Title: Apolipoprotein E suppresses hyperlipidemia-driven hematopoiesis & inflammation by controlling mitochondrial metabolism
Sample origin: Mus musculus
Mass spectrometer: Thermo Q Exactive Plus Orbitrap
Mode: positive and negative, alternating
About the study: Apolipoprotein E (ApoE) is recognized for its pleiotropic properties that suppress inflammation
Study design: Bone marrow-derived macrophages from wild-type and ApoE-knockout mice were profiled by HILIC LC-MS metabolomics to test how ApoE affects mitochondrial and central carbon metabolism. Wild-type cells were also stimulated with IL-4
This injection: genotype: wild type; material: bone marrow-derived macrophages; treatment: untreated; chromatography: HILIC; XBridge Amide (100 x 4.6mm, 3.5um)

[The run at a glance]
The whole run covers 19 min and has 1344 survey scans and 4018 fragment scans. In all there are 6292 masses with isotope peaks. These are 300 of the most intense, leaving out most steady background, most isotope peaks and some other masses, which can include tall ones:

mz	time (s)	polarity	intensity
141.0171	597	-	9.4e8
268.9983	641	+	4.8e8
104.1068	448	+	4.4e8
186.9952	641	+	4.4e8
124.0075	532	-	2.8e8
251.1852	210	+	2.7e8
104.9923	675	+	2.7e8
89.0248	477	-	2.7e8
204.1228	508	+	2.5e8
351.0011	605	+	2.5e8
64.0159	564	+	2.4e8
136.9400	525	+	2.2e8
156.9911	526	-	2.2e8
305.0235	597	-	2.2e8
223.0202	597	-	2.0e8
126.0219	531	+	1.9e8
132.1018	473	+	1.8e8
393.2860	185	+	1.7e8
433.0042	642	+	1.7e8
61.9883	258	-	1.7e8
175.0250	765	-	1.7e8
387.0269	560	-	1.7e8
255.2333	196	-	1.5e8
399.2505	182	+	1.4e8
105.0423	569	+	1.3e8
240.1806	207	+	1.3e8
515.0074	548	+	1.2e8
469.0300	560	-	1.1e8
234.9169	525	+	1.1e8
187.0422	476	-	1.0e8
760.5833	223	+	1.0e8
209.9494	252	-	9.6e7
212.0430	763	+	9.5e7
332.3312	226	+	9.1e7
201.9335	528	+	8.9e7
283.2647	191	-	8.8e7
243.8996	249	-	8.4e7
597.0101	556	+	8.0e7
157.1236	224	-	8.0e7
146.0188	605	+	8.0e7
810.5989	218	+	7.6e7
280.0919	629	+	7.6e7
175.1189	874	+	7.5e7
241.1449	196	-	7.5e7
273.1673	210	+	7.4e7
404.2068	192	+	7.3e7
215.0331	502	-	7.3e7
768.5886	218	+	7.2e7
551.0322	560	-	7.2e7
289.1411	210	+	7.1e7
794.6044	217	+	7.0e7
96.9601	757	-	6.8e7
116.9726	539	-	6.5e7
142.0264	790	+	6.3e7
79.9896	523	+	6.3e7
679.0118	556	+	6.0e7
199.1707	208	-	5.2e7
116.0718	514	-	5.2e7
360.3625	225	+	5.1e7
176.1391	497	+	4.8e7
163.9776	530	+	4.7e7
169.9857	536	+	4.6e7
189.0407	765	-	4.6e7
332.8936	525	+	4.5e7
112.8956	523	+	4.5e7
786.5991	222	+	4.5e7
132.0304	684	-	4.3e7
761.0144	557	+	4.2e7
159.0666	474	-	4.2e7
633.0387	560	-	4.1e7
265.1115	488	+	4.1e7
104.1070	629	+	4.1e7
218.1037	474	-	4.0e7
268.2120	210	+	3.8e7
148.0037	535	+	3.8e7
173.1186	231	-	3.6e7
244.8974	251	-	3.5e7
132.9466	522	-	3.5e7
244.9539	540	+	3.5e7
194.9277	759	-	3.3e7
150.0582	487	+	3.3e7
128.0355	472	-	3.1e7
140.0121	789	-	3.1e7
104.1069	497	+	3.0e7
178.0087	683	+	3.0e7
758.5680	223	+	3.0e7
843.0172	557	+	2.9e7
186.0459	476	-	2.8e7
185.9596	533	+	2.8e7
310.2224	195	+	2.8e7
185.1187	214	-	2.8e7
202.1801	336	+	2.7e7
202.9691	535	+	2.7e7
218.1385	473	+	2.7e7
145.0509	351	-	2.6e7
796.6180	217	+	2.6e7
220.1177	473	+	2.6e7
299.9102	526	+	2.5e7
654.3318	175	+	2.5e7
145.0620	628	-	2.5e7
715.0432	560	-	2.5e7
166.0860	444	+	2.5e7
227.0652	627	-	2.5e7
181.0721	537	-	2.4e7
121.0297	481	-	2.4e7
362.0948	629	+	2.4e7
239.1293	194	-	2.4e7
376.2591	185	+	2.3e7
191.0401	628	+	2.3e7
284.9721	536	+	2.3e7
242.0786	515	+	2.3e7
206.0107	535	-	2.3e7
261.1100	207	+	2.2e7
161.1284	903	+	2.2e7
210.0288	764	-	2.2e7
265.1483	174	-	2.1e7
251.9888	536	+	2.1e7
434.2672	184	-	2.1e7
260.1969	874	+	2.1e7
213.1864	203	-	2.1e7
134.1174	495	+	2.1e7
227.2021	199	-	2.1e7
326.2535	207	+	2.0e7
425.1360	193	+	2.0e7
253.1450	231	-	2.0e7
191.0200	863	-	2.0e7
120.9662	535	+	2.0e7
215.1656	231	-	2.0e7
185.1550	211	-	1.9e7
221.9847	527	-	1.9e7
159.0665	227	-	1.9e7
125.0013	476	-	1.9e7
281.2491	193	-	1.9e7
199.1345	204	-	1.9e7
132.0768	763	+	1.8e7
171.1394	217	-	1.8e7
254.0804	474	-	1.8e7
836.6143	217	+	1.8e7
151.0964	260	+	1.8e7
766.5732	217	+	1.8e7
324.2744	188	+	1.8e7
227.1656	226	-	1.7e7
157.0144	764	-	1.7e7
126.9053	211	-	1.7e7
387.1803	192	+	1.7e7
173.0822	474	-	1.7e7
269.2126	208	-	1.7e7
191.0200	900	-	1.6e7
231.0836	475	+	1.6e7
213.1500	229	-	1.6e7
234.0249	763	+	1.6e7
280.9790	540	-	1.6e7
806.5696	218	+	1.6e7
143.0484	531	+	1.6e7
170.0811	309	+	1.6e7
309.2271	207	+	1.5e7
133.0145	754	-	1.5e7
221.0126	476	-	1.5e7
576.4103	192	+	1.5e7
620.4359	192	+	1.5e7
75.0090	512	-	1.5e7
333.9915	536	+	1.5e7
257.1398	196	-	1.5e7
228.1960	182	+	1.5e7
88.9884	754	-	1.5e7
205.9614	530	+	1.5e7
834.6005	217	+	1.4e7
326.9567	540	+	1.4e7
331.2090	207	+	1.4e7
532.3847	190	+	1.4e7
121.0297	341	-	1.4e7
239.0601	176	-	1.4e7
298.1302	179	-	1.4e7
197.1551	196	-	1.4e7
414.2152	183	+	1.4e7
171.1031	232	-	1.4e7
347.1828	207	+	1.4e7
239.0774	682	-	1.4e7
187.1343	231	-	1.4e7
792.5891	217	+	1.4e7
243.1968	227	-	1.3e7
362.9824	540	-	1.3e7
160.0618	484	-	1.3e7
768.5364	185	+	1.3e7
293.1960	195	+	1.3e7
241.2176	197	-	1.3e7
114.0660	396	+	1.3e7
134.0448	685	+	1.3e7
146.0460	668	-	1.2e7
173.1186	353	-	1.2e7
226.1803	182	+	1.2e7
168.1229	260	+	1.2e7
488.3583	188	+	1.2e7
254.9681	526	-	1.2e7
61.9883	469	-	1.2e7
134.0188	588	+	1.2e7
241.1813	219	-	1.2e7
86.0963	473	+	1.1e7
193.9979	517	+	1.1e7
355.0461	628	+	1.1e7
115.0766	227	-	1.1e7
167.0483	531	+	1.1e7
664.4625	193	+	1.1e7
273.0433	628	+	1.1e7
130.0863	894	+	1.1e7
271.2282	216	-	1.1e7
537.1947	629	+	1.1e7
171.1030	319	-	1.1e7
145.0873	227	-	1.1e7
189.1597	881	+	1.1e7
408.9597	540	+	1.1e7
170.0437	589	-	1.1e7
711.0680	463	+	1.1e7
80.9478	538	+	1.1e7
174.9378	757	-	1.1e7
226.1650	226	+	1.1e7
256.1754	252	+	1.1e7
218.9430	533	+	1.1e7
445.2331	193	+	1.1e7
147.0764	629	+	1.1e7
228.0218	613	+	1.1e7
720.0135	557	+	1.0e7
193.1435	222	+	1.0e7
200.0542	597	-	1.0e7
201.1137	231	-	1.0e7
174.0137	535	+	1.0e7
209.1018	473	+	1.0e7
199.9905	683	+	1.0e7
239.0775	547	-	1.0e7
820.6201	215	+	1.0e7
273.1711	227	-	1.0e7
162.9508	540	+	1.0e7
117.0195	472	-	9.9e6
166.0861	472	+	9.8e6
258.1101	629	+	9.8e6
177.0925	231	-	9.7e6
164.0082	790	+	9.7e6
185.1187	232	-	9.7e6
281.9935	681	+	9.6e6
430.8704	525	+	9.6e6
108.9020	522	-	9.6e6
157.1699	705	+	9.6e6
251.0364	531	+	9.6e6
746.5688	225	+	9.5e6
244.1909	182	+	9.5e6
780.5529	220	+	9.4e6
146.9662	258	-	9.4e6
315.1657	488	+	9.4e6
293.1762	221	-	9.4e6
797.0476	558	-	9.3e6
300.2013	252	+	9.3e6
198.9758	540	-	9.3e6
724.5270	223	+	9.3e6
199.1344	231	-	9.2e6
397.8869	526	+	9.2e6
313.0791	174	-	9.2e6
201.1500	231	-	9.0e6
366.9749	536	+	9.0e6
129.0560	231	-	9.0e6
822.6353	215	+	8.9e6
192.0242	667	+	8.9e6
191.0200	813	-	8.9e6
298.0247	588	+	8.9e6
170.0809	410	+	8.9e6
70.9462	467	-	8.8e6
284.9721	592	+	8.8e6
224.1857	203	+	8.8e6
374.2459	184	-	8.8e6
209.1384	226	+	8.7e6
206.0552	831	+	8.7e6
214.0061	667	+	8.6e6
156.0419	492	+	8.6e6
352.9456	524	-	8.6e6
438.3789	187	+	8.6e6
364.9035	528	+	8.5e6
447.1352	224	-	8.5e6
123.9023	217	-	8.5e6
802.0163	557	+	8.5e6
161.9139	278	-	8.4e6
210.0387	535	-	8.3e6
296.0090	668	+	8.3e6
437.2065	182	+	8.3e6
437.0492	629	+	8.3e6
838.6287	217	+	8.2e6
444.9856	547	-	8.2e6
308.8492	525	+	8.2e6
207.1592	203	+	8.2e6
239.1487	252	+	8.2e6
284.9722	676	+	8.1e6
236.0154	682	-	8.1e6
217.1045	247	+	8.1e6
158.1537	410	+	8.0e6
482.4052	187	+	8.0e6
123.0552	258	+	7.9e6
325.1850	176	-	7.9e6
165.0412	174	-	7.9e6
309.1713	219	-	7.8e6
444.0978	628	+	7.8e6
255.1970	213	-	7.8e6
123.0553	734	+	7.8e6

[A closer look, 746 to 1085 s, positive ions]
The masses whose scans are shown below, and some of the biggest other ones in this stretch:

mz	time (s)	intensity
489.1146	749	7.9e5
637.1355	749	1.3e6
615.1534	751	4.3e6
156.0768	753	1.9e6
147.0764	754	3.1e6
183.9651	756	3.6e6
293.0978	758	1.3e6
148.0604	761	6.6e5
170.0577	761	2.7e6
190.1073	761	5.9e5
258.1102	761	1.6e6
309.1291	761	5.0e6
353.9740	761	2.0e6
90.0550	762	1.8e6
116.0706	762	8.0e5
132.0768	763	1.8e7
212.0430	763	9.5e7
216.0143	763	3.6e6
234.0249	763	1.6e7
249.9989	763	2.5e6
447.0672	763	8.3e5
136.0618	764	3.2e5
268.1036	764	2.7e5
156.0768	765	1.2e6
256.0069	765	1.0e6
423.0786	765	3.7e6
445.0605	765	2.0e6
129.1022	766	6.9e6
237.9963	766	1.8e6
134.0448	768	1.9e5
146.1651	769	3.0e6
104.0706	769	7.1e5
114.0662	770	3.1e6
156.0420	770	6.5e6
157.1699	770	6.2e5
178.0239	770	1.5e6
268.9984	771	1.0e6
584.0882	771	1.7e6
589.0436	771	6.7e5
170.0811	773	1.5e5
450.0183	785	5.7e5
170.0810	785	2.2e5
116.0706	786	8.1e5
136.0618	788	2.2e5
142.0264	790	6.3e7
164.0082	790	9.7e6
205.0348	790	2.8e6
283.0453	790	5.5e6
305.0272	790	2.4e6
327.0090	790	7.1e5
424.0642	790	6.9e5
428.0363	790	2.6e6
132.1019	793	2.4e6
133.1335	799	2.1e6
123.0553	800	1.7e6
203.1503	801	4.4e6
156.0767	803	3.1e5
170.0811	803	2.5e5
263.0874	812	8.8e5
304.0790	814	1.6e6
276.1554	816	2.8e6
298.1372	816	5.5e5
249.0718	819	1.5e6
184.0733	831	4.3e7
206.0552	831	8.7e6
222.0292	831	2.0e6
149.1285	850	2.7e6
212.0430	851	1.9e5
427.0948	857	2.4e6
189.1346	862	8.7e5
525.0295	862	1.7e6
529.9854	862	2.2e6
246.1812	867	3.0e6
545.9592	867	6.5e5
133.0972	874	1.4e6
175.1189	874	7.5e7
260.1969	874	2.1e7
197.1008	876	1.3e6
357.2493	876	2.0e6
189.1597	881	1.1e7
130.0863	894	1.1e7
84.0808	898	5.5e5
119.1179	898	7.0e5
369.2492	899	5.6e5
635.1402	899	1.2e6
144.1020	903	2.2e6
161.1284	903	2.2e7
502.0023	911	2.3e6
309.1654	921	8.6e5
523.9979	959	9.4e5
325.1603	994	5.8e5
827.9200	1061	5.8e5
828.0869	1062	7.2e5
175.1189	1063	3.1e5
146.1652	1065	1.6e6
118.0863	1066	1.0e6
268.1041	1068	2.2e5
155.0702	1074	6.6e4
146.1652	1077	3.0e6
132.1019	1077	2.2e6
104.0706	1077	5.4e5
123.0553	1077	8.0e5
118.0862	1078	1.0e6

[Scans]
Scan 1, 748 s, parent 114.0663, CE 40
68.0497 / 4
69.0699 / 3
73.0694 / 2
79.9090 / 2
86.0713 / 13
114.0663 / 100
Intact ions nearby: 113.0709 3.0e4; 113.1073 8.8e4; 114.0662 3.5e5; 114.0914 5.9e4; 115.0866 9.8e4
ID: Ion C4H8N3O+, likely [M+H]+ of C4H7N3O; structure open.
Annotated peaks: 86.0713: C3H8N3+ loss of CO; 114.0663: C4H8N3O+ (precursor)
Ranked candidates for C4H7N3O [M+H]+: Creatinine, CN1CC(=O)NC1=N (0.30); none of these (0.70)

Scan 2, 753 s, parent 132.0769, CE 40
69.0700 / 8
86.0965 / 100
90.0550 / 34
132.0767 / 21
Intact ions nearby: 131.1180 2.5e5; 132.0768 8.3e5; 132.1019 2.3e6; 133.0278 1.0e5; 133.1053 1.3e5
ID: Composition C4H10N3O2+; not identified further. Much of the strong signal is not assigned to this ion. The spectrum may be mixed.

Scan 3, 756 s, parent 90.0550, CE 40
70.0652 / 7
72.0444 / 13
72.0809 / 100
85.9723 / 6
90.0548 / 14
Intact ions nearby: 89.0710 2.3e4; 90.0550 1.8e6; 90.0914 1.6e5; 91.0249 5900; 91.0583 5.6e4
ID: Composition C3H8NO2+; not identified further. Possibly formed in the source. Much of the strong signal is not assigned to this ion.

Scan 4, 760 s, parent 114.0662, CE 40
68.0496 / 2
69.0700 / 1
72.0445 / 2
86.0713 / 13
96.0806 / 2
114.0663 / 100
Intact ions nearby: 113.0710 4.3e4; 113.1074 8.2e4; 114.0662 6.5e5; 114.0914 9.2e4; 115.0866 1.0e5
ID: Ion C4H8N3O+, likely [M+H]+ of C4H7N3O; structure open.
Annotated peaks: 72.0445: C3H6NO+ loss of CH2N2; 86.0713: C3H8N3+ loss of CO; 114.0663: C4H8N3O+ (precursor)
Ranked candidates for C4H7N3O [M+H]+: Creatinine, Cn1cc(O)nc1N (0.33); none of these (0.67)

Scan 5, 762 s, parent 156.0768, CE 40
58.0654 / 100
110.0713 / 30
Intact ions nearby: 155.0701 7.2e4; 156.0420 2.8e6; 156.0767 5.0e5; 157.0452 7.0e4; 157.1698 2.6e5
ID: Tentatively histidine, NC(Cc1c[nH]cn1)C(=O)O (C6H9N3O2, [M+H]+). The spectrum may be mixed.
Annotated peaks: 58.0654: C3H8N+ loss of C3H2N2O2; 110.0713: C5H8N3+ loss of CH2O2
Ranked candidates for C6H9N3O2 [M+H]+: histidine, NC(Cc1c[nH]cn1)C(=O)O (0.51); none of these (0.49)

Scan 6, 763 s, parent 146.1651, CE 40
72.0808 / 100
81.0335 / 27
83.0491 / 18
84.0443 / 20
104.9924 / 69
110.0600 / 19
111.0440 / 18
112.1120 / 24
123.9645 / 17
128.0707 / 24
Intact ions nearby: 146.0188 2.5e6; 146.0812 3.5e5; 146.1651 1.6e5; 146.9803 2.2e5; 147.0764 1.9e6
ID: Ion C7H20N3+, likely [M+H]+ of C7H19N3; structure open. Much of the strong signal is not assigned to this ion. The spectrum may be mixed.

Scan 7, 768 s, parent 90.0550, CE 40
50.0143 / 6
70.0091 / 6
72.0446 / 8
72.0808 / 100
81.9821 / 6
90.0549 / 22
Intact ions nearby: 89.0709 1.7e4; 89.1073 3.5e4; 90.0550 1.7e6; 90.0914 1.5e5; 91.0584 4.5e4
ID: Tentative composition C3H8NO2+. Possibly formed in the source. Much of the strong signal is not assigned to this ion.

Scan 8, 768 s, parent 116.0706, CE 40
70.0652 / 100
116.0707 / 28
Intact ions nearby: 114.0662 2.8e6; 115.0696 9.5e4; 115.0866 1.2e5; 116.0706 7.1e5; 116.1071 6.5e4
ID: Tentatively Proline, O=C(O)C1CCCN1 (C5H9NO2, [M+H]+). Class: Carboxylic acids and derivatives.
Annotated peaks: 70.0652: C4H8N+ loss of CH2O2; 116.0707: C5H10NO2+ (precursor)
Ranked candidates for C5H9NO2 [M+H]+: Proline, O=C(O)C1CCCN1 (0.52); none of these (0.48)

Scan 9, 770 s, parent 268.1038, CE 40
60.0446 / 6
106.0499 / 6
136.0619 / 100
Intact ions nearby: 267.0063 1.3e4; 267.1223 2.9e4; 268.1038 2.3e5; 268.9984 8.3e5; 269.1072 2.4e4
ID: Likely Adenosine, Nc1ncnc2c1ncn2C1OC(CO)C(O)C1O (C10H13N5O4, [M+H]+). Class: Purine nucleosides.
Annotated peaks: 60.0446: C2H6NO+; 106.0499: C3H8NO3+ loss of C7H6N4O; 136.0619: C5H6N5+ protonated adenine
Ranked candidates for C10H13N5O4 [M+H]+: Adenosine, Nc1ncnc2c1ncn2C1OC(CO)C(O)C1O (0.89); none of these (0.11)

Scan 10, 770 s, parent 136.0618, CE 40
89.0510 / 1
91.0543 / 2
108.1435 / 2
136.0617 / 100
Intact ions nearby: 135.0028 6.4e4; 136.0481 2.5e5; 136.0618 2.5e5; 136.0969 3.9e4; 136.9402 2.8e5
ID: Tentative composition C5H6N5+. Possibly formed in the source. The spectrum may be mixed.

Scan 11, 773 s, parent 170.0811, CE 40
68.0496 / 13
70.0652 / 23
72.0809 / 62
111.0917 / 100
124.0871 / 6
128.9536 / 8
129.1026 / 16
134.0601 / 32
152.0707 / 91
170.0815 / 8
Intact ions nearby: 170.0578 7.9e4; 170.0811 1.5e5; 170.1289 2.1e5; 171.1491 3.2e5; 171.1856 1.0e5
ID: Composition C8H12NO3+; not identified further. The spectrum may be mixed.
Annotated peaks: 68.0496: C4H6N+ loss of C4H6O3; 70.0652: C4H8N+ loss of C4H4O3; 72.0809: C4H10N+ loss of C4H2O3; 134.0601: C8H8NO+ loss of 2 H2O; 152.0707: C8H10NO2+ loss of H2O; 170.0815: C8H12NO3+ (precursor)

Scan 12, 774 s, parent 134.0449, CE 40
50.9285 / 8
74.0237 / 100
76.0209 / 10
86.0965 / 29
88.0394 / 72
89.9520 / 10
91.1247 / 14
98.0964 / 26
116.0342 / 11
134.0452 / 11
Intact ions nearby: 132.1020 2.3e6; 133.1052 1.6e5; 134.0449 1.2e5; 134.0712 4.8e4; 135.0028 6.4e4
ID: Likely Aspartic acid, NC(CC(=O)O)C(=O)O (C4H7NO4, [M+H]+). This scan alone may not settle the call. The spectrum may be mixed.
Annotated peaks: 74.0237: C2H4NO2+ loss of C2H4O2; 88.0394: C3H6NO2+ loss of CH2O2; 116.0342: C4H6NO3+ loss of H2O; 134.0452: C4H8NO4+ (precursor)
Ranked candidates for C4H7NO4 [M+H]+: Aspartic acid, NC(CC(=O)O)C(=O)O (0.90); none of these (0.10)

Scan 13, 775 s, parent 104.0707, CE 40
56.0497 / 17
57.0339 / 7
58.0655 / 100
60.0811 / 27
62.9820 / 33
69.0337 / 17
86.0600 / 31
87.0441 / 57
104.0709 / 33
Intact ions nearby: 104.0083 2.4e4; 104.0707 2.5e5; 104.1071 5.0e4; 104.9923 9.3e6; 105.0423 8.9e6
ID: Ion C4H10NO2+, likely [M+H]+ of C4H9NO2; structure open.
Annotated peaks: 56.0497: C3H6N+ loss of CH4O2; 57.0339: C3H5O+ loss of CH5NO; 58.0655: C3H8N+ loss of CH2O2; 60.0811: C3H10N+ loss of CO2; 69.0337: C4H5O+ loss of H2O + NH3; 86.0600: C4H8NO+ loss of H2O; 87.0441: C4H7O2+ loss of NH3; 104.0709: C4H10NO2+ (precursor)

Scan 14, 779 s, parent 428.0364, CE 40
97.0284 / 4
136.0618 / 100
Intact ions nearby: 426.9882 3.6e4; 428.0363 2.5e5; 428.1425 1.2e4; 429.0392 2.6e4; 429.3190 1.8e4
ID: Likely Adenosine 5'-diphosphate, Nc1ncnc2c1ncn2C1OC(COP(=O)(O)OP(=O)(O)O)C(O)C1O or a close isomer (C10H15N5O10P2, [M+H]+).
Annotated peaks: 97.0284: C5H5O2+; 136.0618: C5H6N5+
Ranked candidates for C10H15N5O10P2 [M+H]+: Adenosine 5'-diphosphate, Nc1ncnc2c1ncn2C1OC(COP(=O)(O)OP(=O)(O)O)C(O)C1O (0.46); Adenosine 3',5'-diphosphate, Nc1ncnc2c1ncn2C1OC(COP(=O)(O)O)C(OP(=O)(O)O)C1O (0.06); none of these (0.48)

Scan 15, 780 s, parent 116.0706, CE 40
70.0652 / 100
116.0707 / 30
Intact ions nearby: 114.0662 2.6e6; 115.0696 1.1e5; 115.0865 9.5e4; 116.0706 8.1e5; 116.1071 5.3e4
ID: Tentatively Proline, O=C(O)C1CCCN1 (C5H9NO2, [M+H]+).
Annotated peaks: 70.0652: C4H8N+ loss of CH2O2; 116.0707: C5H10NO2+ (precursor)
Ranked candidates for C5H9NO2 [M+H]+: Proline, O=C(O)C1CCCN1 (0.52); none of these (0.48)

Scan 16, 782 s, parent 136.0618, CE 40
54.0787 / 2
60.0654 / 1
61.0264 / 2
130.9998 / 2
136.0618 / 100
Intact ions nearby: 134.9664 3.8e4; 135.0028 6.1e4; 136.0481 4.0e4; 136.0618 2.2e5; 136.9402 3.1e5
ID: Tentative composition C5H6N5+.

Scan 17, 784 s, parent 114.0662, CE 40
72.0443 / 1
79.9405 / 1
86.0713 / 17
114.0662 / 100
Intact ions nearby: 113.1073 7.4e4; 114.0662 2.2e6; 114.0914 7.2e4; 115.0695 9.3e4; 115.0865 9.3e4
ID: Ion C4H8N3O+, likely [M+H]+ of C4H7N3O; structure open.
Annotated peaks: 72.0443: C3H6NO+ loss of CH2N2; 86.0713: C3H8N3+ loss of CO; 114.0662: C4H8N3O+ (precursor)
Ranked candidates for C4H7N3O [M+H]+: Creatinine, CN1CC(=O)NC1=N (0.30); none of these (0.70)

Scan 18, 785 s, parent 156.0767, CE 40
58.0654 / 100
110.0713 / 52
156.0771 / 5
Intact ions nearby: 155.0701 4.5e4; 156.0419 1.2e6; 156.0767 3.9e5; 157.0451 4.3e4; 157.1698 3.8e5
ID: Tentatively histidine, NC(Cc1c[nH]cn1)C(=O)O (C6H9N3O2, [M+H]+). The spectrum may be mixed.
Annotated peaks: 58.0654: C3H8N+ loss of C3H2N2O2; 110.0713: C5H8N3+ loss of CH2O2; 156.0771: C6H10N3O2+ (precursor)
Ranked candidates for C6H9N3O2 [M+H]+: histidine, NC(Cc1c[nH]cn1)C(=O)O (0.51); none of these (0.49)

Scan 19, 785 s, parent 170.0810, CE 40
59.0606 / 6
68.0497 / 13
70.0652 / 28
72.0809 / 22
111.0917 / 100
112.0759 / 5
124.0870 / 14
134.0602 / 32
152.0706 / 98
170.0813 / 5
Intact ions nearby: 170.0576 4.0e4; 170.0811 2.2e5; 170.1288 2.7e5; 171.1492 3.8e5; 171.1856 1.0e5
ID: Composition C8H12NO3+; not identified further. The spectrum may be mixed.
Annotated peaks: 68.0497: C4H6N+ loss of C4H6O3; 70.0652: C4H8N+ loss of C4H4O3; 72.0809: C4H10N+ loss of C4H2O3; 112.0759: C6H10NO+ loss of C2H2O2; 134.0602: C8H8NO+ loss of 2 H2O; 152.0706: C8H10NO2+ loss of H2O; 170.0813: C8H12NO3+ (precursor)

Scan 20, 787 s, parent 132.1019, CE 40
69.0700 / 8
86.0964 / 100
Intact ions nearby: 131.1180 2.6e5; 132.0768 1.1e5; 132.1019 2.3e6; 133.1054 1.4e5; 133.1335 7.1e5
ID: Tentatively Leucine, CC(C)CC(N)C(=O)O or a related isomer (C6H13NO2, [M+H]+). Class: Carboxylic acids and derivatives.
Annotated peaks: 69.0700: C5H9+ loss of CH5NO2; 86.0964: C5H12N+ loss of CH2O2
Ranked candidates for C6H13NO2 [M+H]+: Leucine, CC(C)CC(N)C(=O)O (0.31); Isoleucine, CCC(C)C(N)C(=O)O (0.10); none of these (0.59)

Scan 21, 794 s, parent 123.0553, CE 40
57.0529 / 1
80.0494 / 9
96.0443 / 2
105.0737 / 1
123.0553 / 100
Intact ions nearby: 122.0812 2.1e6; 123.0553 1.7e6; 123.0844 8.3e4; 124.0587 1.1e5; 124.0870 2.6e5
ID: Tentatively Nicotinamide, NC(=O)c1cccnc1 or a related isomer (C6H6N2O, [M+H]+). Class: Pyridines and derivatives.
Annotated peaks: 80.0494: C5H6N+ loss of HNCO; 96.0443: C5H6NO+ loss of HCN; 123.0553: C6H7N2O+ (precursor)
Ranked candidates for C6H6N2O [M+H]+: Nicotinamide, NC(=O)c1cccnc1 (0.45); Isonicotinamide, NC(=O)c1ccncc1 (0.03); none of these (0.52)

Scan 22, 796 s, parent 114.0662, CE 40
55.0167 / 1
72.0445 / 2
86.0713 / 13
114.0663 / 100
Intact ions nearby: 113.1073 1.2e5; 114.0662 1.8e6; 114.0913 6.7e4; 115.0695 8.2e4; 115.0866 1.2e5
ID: Ion C4H8N3O+, likely [M+H]+ of C4H7N3O; structure open.
Annotated peaks: 72.0445: C3H6NO+ loss of CH2N2; 86.0713: C3H8N3+ loss of CO; 114.0663: C4H8N3O+ (precursor)
Ranked candidates for C4H7N3O [M+H]+: Creatinine, CN1CC(=O)NC1=N (0.30); 1-(2,3-dihydro-1H-1,2,4-triazol-5-yl)ethanone, CC(=O)C1=NCNN1 (0.04); none of these (0.66)

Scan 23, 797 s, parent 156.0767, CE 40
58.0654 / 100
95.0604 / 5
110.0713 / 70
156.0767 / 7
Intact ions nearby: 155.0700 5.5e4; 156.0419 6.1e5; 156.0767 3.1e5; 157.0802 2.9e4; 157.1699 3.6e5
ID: Likely histidine, NC(Cc1c[nH]cn1)C(=O)O (C6H9N3O2, [M+H]+). The spectrum may be mixed.
Annotated peaks: 58.0654: C3H8N+ loss of C3H2N2O2; 95.0604: C5H7N2+ loss of CH3NO2; 110.0713: C5H8N3+ histidine immonium; 156.0767: C6H10N3O2+ (precursor)
Ranked candidates for C6H9N3O2 [M+H]+: histidine, NC(Cc1c[nH]cn1)C(=O)O (0.87); none of these (0.13)

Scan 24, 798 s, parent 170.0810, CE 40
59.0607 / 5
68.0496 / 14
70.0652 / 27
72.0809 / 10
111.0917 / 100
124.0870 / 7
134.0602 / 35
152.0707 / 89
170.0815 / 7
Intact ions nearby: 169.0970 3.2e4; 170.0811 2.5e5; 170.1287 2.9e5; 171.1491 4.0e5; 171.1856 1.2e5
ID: Composition C8H12NO3+; not identified further. The spectrum may be mixed.
Annotated peaks: 68.0496: C4H6N+ loss of C4H6O3; 70.0652: C4H8N+ loss of C4H4O3; 72.0809: C4H10N+ loss of C4H2O3; 134.0602: C8H8NO+ loss of 2 H2O; 152.0707: C8H10NO2+ loss of H2O; 170.0815: C8H12NO3+ (precursor)

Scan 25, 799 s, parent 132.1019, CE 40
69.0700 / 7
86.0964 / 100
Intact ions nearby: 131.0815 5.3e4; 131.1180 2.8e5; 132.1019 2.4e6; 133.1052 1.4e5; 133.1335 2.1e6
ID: Tentatively Isoleucine, CCC(C)C(N)C(=O)O or a related isomer (C6H13NO2, [M+H]+). Class: Carboxylic acids and derivatives.
Annotated peaks: 69.0700: C5H9+ loss of CH5NO2; 86.0964: C5H12N+ loss of CH2O2
Ranked candidates for C6H13NO2 [M+H]+: Isoleucine, CCC(C)C(N)C(=O)O (0.26); Leucine, CC(C)CC(N)C(=O)O (0.09); Norleucine, CCCCC(N)C(=O)O (0.03); none of these (0.62)

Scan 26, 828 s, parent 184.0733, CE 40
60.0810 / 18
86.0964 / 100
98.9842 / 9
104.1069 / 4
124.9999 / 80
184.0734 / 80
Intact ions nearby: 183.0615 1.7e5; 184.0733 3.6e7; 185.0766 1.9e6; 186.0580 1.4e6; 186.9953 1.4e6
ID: Composition C5H15NO4P+; not identified further.
Annotated peaks: 60.0810: C3H10N+ loss of C2H5O4P; 86.0964: C5H12N+ loss of H3PO4; 98.9842: H4O4P+ loss of C5H11N; 104.1069: C5H14NO+ loss of HPO3; 124.9999: C2H6O4P+ loss of C3H9N; 184.0734: C5H15NO4P+ (precursor)

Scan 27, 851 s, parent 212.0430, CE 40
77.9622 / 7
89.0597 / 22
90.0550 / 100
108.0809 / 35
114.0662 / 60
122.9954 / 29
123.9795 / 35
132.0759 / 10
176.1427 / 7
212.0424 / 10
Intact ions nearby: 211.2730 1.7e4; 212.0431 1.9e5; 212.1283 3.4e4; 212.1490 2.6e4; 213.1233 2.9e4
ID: Likely Phosphocreatine, CN(CC(=O)O)C(=N)NP(=O)(O)O (C4H10N3O5P, [M+H]+). Class: Carboxylic acids and derivatives.
Annotated peaks: 90.0550: C3H8NO2+ loss of CH3N2O3P; 114.0662: C4H8N3O+ loss of H3PO4; 123.9795: CH3NO4P+ loss of C3H8N2O; 132.0759: C4H10N3O2+ (piece *NC(=N)N(C)CC(=O)O); 212.0424: C4H11N3O5P+ (precursor)
Ranked candidates for C4H10N3O5P [M+H]+: Phosphocreatine, CN(CC(=O)O)C(=N)NP(=O)(O)O (0.89); none of these (0.11)

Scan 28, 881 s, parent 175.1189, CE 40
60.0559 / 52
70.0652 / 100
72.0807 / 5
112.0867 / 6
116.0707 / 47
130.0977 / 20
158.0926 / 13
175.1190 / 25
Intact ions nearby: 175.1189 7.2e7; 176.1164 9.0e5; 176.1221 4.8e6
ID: Arginine, C6H14N4O2, [M+H]+, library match (level 2). SMILES N=C(N)NCCCC(N)C(=O)O Regioisomers cannot be ruled out by MS2.
Annotated peaks: 70.0652: C4H8N+ loss of C2H7N3O2; 72.0807: C4H10N+ loss of C2H5N3O2; 112.0867: C5H10N3+ loss of CH5NO2; 116.0707: C5H10NO2+ (piece *CCCC(N)C(=O)O); 130.0977: C5H12N3O+ loss of CH3NO; 158.0926: C6H12N3O2+ loss of NH3; 175.1190: C6H15N4O2+ (precursor)

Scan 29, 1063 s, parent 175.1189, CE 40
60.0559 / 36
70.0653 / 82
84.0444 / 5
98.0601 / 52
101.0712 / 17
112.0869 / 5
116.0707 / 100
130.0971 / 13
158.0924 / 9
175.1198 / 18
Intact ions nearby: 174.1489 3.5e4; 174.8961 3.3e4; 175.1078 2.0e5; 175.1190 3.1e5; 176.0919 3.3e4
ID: Formula C6H14N4O2, ion [M+H]+. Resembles Arginine (N=C(N)NCCCC(N)C(=O)O) but not peak for peak; possibly an isomer.
Annotated peaks: 70.0653: C4H8N+ loss of C2H7N3O2; 98.0601: C5H8NO+ loss of CH7N3O; 112.0869: C5H10N3+ loss of CH5NO2; 116.0707: C5H10NO2+ loss of CH5N3; 130.0971: C5H12N3O+ loss of CH3NO; 158.0924: C6H12N3O2+ loss of NH3; 175.1198: C6H15N4O2+ (precursor)

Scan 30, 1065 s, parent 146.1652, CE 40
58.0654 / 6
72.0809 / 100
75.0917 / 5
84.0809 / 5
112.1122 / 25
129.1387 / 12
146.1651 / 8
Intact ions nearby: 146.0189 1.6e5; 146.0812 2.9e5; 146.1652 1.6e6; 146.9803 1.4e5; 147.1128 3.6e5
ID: Neutral formula C7H19N3 ([M+H]+); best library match spermidine, SMILES N(CCCN)CCCCN.
Annotated peaks: 58.0654: C3H8N+ loss of C4H12N2; 72.0809: C4H10N+ (piece *CCCCN); 75.0917: C3H11N2+ loss of C4H9N; 129.1387: C7H17N2+ loss of NH3; 146.1651: C7H20N3+ (precursor)

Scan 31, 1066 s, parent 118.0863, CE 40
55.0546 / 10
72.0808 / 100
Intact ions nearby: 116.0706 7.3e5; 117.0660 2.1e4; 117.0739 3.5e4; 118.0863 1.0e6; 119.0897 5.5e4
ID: Composition C5H12NO2+; not identified further.
Annotated peaks: 55.0546: C4H7+ loss of CH5NO2; 72.0808: C4H10N+ loss of CH2O2

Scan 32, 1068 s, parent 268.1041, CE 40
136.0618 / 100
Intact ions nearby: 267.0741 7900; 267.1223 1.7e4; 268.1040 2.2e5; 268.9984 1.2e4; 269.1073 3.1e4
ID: Composition C10H14N5O4+; not identified further.
Annotated peaks: 136.0618: C5H6N5+ loss of C5H8O4
Ranked candidates for C10H13N5O4 [M+H]+: Adenosine, Nc1ncnc2c1ncn2C1OC(CO)C(O)C1O (0.30); 2-(hydroxymethyl)-5-(2-imino-1H-purin-9-yl)oxolane-3,4-diol, N=c1nc2c(c[nH]1)ncn2C1OC(CO)C(O)C1O (0.06); Nc1nncc2c1ncn2C1OC(CO)C(O)C1O (0.03); none of these (0.61)

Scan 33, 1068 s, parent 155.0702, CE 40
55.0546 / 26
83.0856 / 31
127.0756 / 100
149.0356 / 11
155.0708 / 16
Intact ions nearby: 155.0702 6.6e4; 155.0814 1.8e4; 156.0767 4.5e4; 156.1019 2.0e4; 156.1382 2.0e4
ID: Composition C8H11O3+; not identified further.
Annotated peaks: 55.0546: C4H7+ loss of C4H4O3; 83.0856: C6H11+ loss of C2O3; 127.0756: C7H11O2+ loss of CO; 155.0708: C8H11O3+ (precursor)
Ranked candidates for C8H10O3 [M+H]+: 3-but-2-en-2-yloxolane-2,5-dione, CC=C(C)C1CC(=O)OC1=O (0.11); 4-(1-methylcyclopropyl)-4-oxobut-2-enoic acid, CC1(C(=O)C=CC(=O)O)CC1 (0.06); 4-acetyl-5-oxohex-3-enal, CC(=O)C(=CCC=O)C(C)=O (0.06); none of these (0.77)

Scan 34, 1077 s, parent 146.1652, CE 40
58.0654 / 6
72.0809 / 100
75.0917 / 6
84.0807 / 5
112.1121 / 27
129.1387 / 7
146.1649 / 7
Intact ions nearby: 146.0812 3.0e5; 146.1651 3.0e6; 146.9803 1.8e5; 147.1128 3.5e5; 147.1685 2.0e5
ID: [M+H]+, C7H19N3, NCCCCNCCCN, spermidine [level 2] Isomers are not excluded.
Annotated peaks: 58.0654: C3H8N+ loss of C4H12N2; 72.0809: C4H10N+ (piece *CCCCN); 75.0917: C3H11N2+ loss of C4H9N; 129.1387: C7H17N2+ loss of NH3; 146.1649: C7H20N3+ (precursor)

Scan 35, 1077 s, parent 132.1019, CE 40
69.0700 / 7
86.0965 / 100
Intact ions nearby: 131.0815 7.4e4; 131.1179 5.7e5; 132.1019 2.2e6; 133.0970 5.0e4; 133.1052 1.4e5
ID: Ion C6H14NO2+, likely [M+H]+ of C6H13NO2; structure open.
Annotated peaks: 69.0700: C5H9+ loss of CH5NO2; 86.0965: C5H12N+ loss of CH2O2
Ranked candidates for C6H13NO2 [M+H]+: Leucine, CC(C)CC(N)C(=O)O (0.27); Isoleucine, CCC(C)C(N)C(=O)O (0.07); Norleucine, CCCCC(N)C(=O)O (0.03); none of these (0.63)

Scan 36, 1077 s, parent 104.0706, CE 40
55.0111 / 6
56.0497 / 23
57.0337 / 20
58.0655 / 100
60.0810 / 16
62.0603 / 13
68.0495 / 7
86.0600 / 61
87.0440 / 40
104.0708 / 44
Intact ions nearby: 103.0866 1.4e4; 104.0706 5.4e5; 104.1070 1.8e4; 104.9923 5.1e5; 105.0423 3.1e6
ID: Ion C4H10NO2+, likely [M+H]+ of C4H9NO2; structure open.
Annotated peaks: 56.0497: C3H6N+ loss of CH4O2; 57.0337: C3H5O+ loss of CH5NO; 58.0655: C3H8N+ loss of CH2O2; 60.0810: C3H10N+ loss of CO2; 62.0603: C2H8NO+ loss of C2H2O; 68.0495: C4H6N+ loss of 2 H2O; 86.0600: C4H8NO+ loss of H2O; 87.0440: C4H7O2+ loss of NH3; 104.0708: C4H10NO2+ (precursor)

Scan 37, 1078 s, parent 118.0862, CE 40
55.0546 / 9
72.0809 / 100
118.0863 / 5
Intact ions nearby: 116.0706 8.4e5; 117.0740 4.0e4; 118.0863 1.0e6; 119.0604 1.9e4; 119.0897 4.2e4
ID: Composition C5H12NO2+; not identified further.
Annotated peaks: 55.0546: C4H7+ loss of CH5NO2; 72.0809: C4H10N+ loss of CH2O2; 118.0863: C5H12NO2+ (precursor)

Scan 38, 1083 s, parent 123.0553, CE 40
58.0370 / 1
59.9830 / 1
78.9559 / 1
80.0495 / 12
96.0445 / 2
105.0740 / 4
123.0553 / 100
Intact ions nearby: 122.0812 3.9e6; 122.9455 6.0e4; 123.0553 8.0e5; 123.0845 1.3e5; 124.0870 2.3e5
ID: C6H6N2O, seen as [M+H]+; assigned to Nicotinamide, NC(=O)c1cccnc1. Class: Pyridines and derivatives.
Annotated peaks: 80.0495: C5H6N+ loss of HNCO; 96.0445: C5H6NO+ loss of HCN; 123.0553: C6H7N2O+ (precursor)
Ranked candidates for C6H6N2O [M+H]+: Nicotinamide, NC(=O)c1cccnc1 (0.91); none of these (0.09)

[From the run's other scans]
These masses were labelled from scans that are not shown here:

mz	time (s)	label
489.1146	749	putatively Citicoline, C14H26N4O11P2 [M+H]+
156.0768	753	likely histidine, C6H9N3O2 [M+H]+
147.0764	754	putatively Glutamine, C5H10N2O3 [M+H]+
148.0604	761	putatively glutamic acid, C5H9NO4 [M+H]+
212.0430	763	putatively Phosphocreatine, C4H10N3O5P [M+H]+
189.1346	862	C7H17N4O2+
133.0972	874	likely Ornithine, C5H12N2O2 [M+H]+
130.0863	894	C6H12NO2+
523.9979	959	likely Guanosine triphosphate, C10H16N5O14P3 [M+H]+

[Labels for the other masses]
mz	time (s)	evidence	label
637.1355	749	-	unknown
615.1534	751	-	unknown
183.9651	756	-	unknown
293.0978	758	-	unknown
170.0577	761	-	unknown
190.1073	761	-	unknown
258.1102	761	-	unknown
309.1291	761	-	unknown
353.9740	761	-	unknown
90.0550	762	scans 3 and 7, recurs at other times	probably C3H8NO2+ (the spectrum may be mixed) (perhaps background, or a peak's tail)
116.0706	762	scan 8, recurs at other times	tentatively Proline, C5H9NO2 [M+H]+ (perhaps background, or a peak's tail)
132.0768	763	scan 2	probably C4H10N3O2+ (the spectrum may be mixed)
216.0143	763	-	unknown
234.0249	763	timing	probably [M+Na]+ of the molecule that gives 212.0430 (putatively Phosphocreatine)
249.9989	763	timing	probably [M+K]+ of the molecule that gives 212.0430 (putatively Phosphocreatine)
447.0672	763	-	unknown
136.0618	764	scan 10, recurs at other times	tentatively C5H6N5+ (the spectrum may be mixed) (perhaps background, or a peak's tail)
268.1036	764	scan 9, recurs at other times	likely Adenosine, C10H13N5O4 [M+H]+ (perhaps background, or a peak's tail)
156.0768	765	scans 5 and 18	tentatively histidine, C6H9N3O2 [M+H]+ (the spectrum may be mixed)
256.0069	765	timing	probably [M+2Na-H]+ of the molecule that gives 212.0430 (putatively Phosphocreatine)
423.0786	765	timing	probably [2M+H]+ of the molecule that gives 212.0430 (putatively Phosphocreatine)
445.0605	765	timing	probably [2M+Na]+ of the molecule that gives 212.0430 (putatively Phosphocreatine)
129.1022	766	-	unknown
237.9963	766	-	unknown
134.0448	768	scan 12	likely Aspartic acid, C4H7NO4 [M+H]+ (the spectrum may be mixed)
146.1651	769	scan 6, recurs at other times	probably C7H19N3 [M+H]+ (the spectrum may be mixed) (perhaps background, or a peak's tail)
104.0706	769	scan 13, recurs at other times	probably C4H9NO2 [M+H]+ (perhaps background, or a peak's tail)
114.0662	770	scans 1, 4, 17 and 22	probably C4H7N3O [M+H]+
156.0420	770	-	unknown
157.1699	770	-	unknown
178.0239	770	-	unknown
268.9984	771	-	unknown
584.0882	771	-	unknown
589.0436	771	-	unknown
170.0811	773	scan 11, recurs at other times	C8H12NO3+ (the spectrum may be mixed) (perhaps background, or a peak's tail)
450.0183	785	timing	probably [M+Na]+ of the molecule that gives 428.0363 (likely Adenosine 5'-diphosphate or an isomer)
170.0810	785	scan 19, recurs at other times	C8H12NO3+ (the spectrum may be mixed) (perhaps background, or a peak's tail)
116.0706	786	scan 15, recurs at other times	tentatively Proline, C5H9NO2 [M+H]+ (perhaps background, or a peak's tail)
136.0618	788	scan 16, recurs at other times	tentatively C5H6N5+ (perhaps background, or a peak's tail)
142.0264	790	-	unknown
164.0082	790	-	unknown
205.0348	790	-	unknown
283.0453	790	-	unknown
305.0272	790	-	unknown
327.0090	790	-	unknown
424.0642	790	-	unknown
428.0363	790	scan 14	likely Adenosine 5'-diphosphate or an isomer, C10H15N5O10P2 [M+H]+
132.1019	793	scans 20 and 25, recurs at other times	tentatively Leucine or an isomer, C6H13NO2 [M+H]+ (perhaps background, or a peak's tail)
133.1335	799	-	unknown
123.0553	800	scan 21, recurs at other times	tentatively Nicotinamide or an isomer, C6H6N2O [M+H]+ (perhaps background, or a peak's tail)
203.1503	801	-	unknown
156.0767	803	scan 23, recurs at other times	likely histidine, C6H9N3O2 [M+H]+ (the spectrum may be mixed) (perhaps background, or a peak's tail)
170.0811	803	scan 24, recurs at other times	C8H12NO3+ (the spectrum may be mixed) (perhaps background, or a peak's tail)
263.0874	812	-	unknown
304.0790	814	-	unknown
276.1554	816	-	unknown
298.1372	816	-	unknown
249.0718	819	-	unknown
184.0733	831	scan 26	C5H15NO4P+, which with 206.0552 and 222.0292 fits [M+H]+ of C5H14NO4P
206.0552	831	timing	probably [M+Na]+ of the molecule that gives 184.0733 (C5H14NO4P)
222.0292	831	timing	probably [M+K]+ of the molecule that gives 184.0733 (C5H14NO4P)
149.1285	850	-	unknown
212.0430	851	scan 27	likely Phosphocreatine, C4H10N3O5P [M+H]+
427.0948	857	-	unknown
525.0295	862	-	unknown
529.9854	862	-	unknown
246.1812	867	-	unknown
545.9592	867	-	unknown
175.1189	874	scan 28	putatively Arginine, C6H14N4O2 [M+H]+
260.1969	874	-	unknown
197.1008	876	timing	probably [M+Na]+ of the molecule that gives 175.1189 (putatively Arginine)
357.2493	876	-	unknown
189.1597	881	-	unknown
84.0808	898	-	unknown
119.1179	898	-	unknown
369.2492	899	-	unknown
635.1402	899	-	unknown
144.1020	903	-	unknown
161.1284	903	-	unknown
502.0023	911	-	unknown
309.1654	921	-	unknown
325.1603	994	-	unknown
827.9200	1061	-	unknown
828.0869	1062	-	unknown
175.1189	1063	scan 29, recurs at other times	tentatively Arginine or an isomer, C6H14N4O2 [M+H]+ (perhaps background, or a peak's tail)
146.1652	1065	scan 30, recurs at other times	putatively spermidine, C7H19N3 [M+H]+ (perhaps background, or a peak's tail)
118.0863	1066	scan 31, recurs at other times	C5H12NO2+ (perhaps background, or a peak's tail)
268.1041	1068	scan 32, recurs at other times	C10H14N5O4+ (perhaps background, or a peak's tail)
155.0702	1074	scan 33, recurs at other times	C8H11O3+ (perhaps background, or a peak's tail)
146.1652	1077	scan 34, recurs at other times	putatively spermidine, C7H19N3 [M+H]+ (perhaps background, or a peak's tail)
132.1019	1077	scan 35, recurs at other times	probably C6H13NO2 [M+H]+ (perhaps background, or a peak's tail)
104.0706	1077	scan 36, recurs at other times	probably C4H9NO2 [M+H]+ (perhaps background, or a peak's tail)
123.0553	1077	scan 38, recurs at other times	Nicotinamide, C6H6N2O [M+H]+ (perhaps background, or a peak's tail)
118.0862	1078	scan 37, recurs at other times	C5H12NO2+ (perhaps background, or a peak's tail)

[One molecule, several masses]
- At 763 s, 6 masses probably come from one molecule, putatively Phosphocreatine (C4H10N3O5P): 212.0430 [M+H]+, 234.0249 [M+Na]+, 249.9989 [M+K]+, 256.0069 [M+2Na-H]+, 423.0786 [2M+H]+ and 445.0605 [2M+Na]+.
- At 790 s, 2 masses probably come from one molecule, likely Adenosine 5'-diphosphate or an isomer (C10H15N5O10P2): 428.0363 [M+H]+ and 450.0183 [M+Na]+.
- At 831 s, 3 masses probably come from one molecule, C5H14NO4P: 184.0733 [M+H]+, 206.0552 [M+Na]+ and 222.0292 [M+K]+.
- At 874 s, 2 masses probably come from one molecule, putatively Arginine (C6H14N4O2): 175.1189 [M+H]+ and 197.1008 [M+Na]+.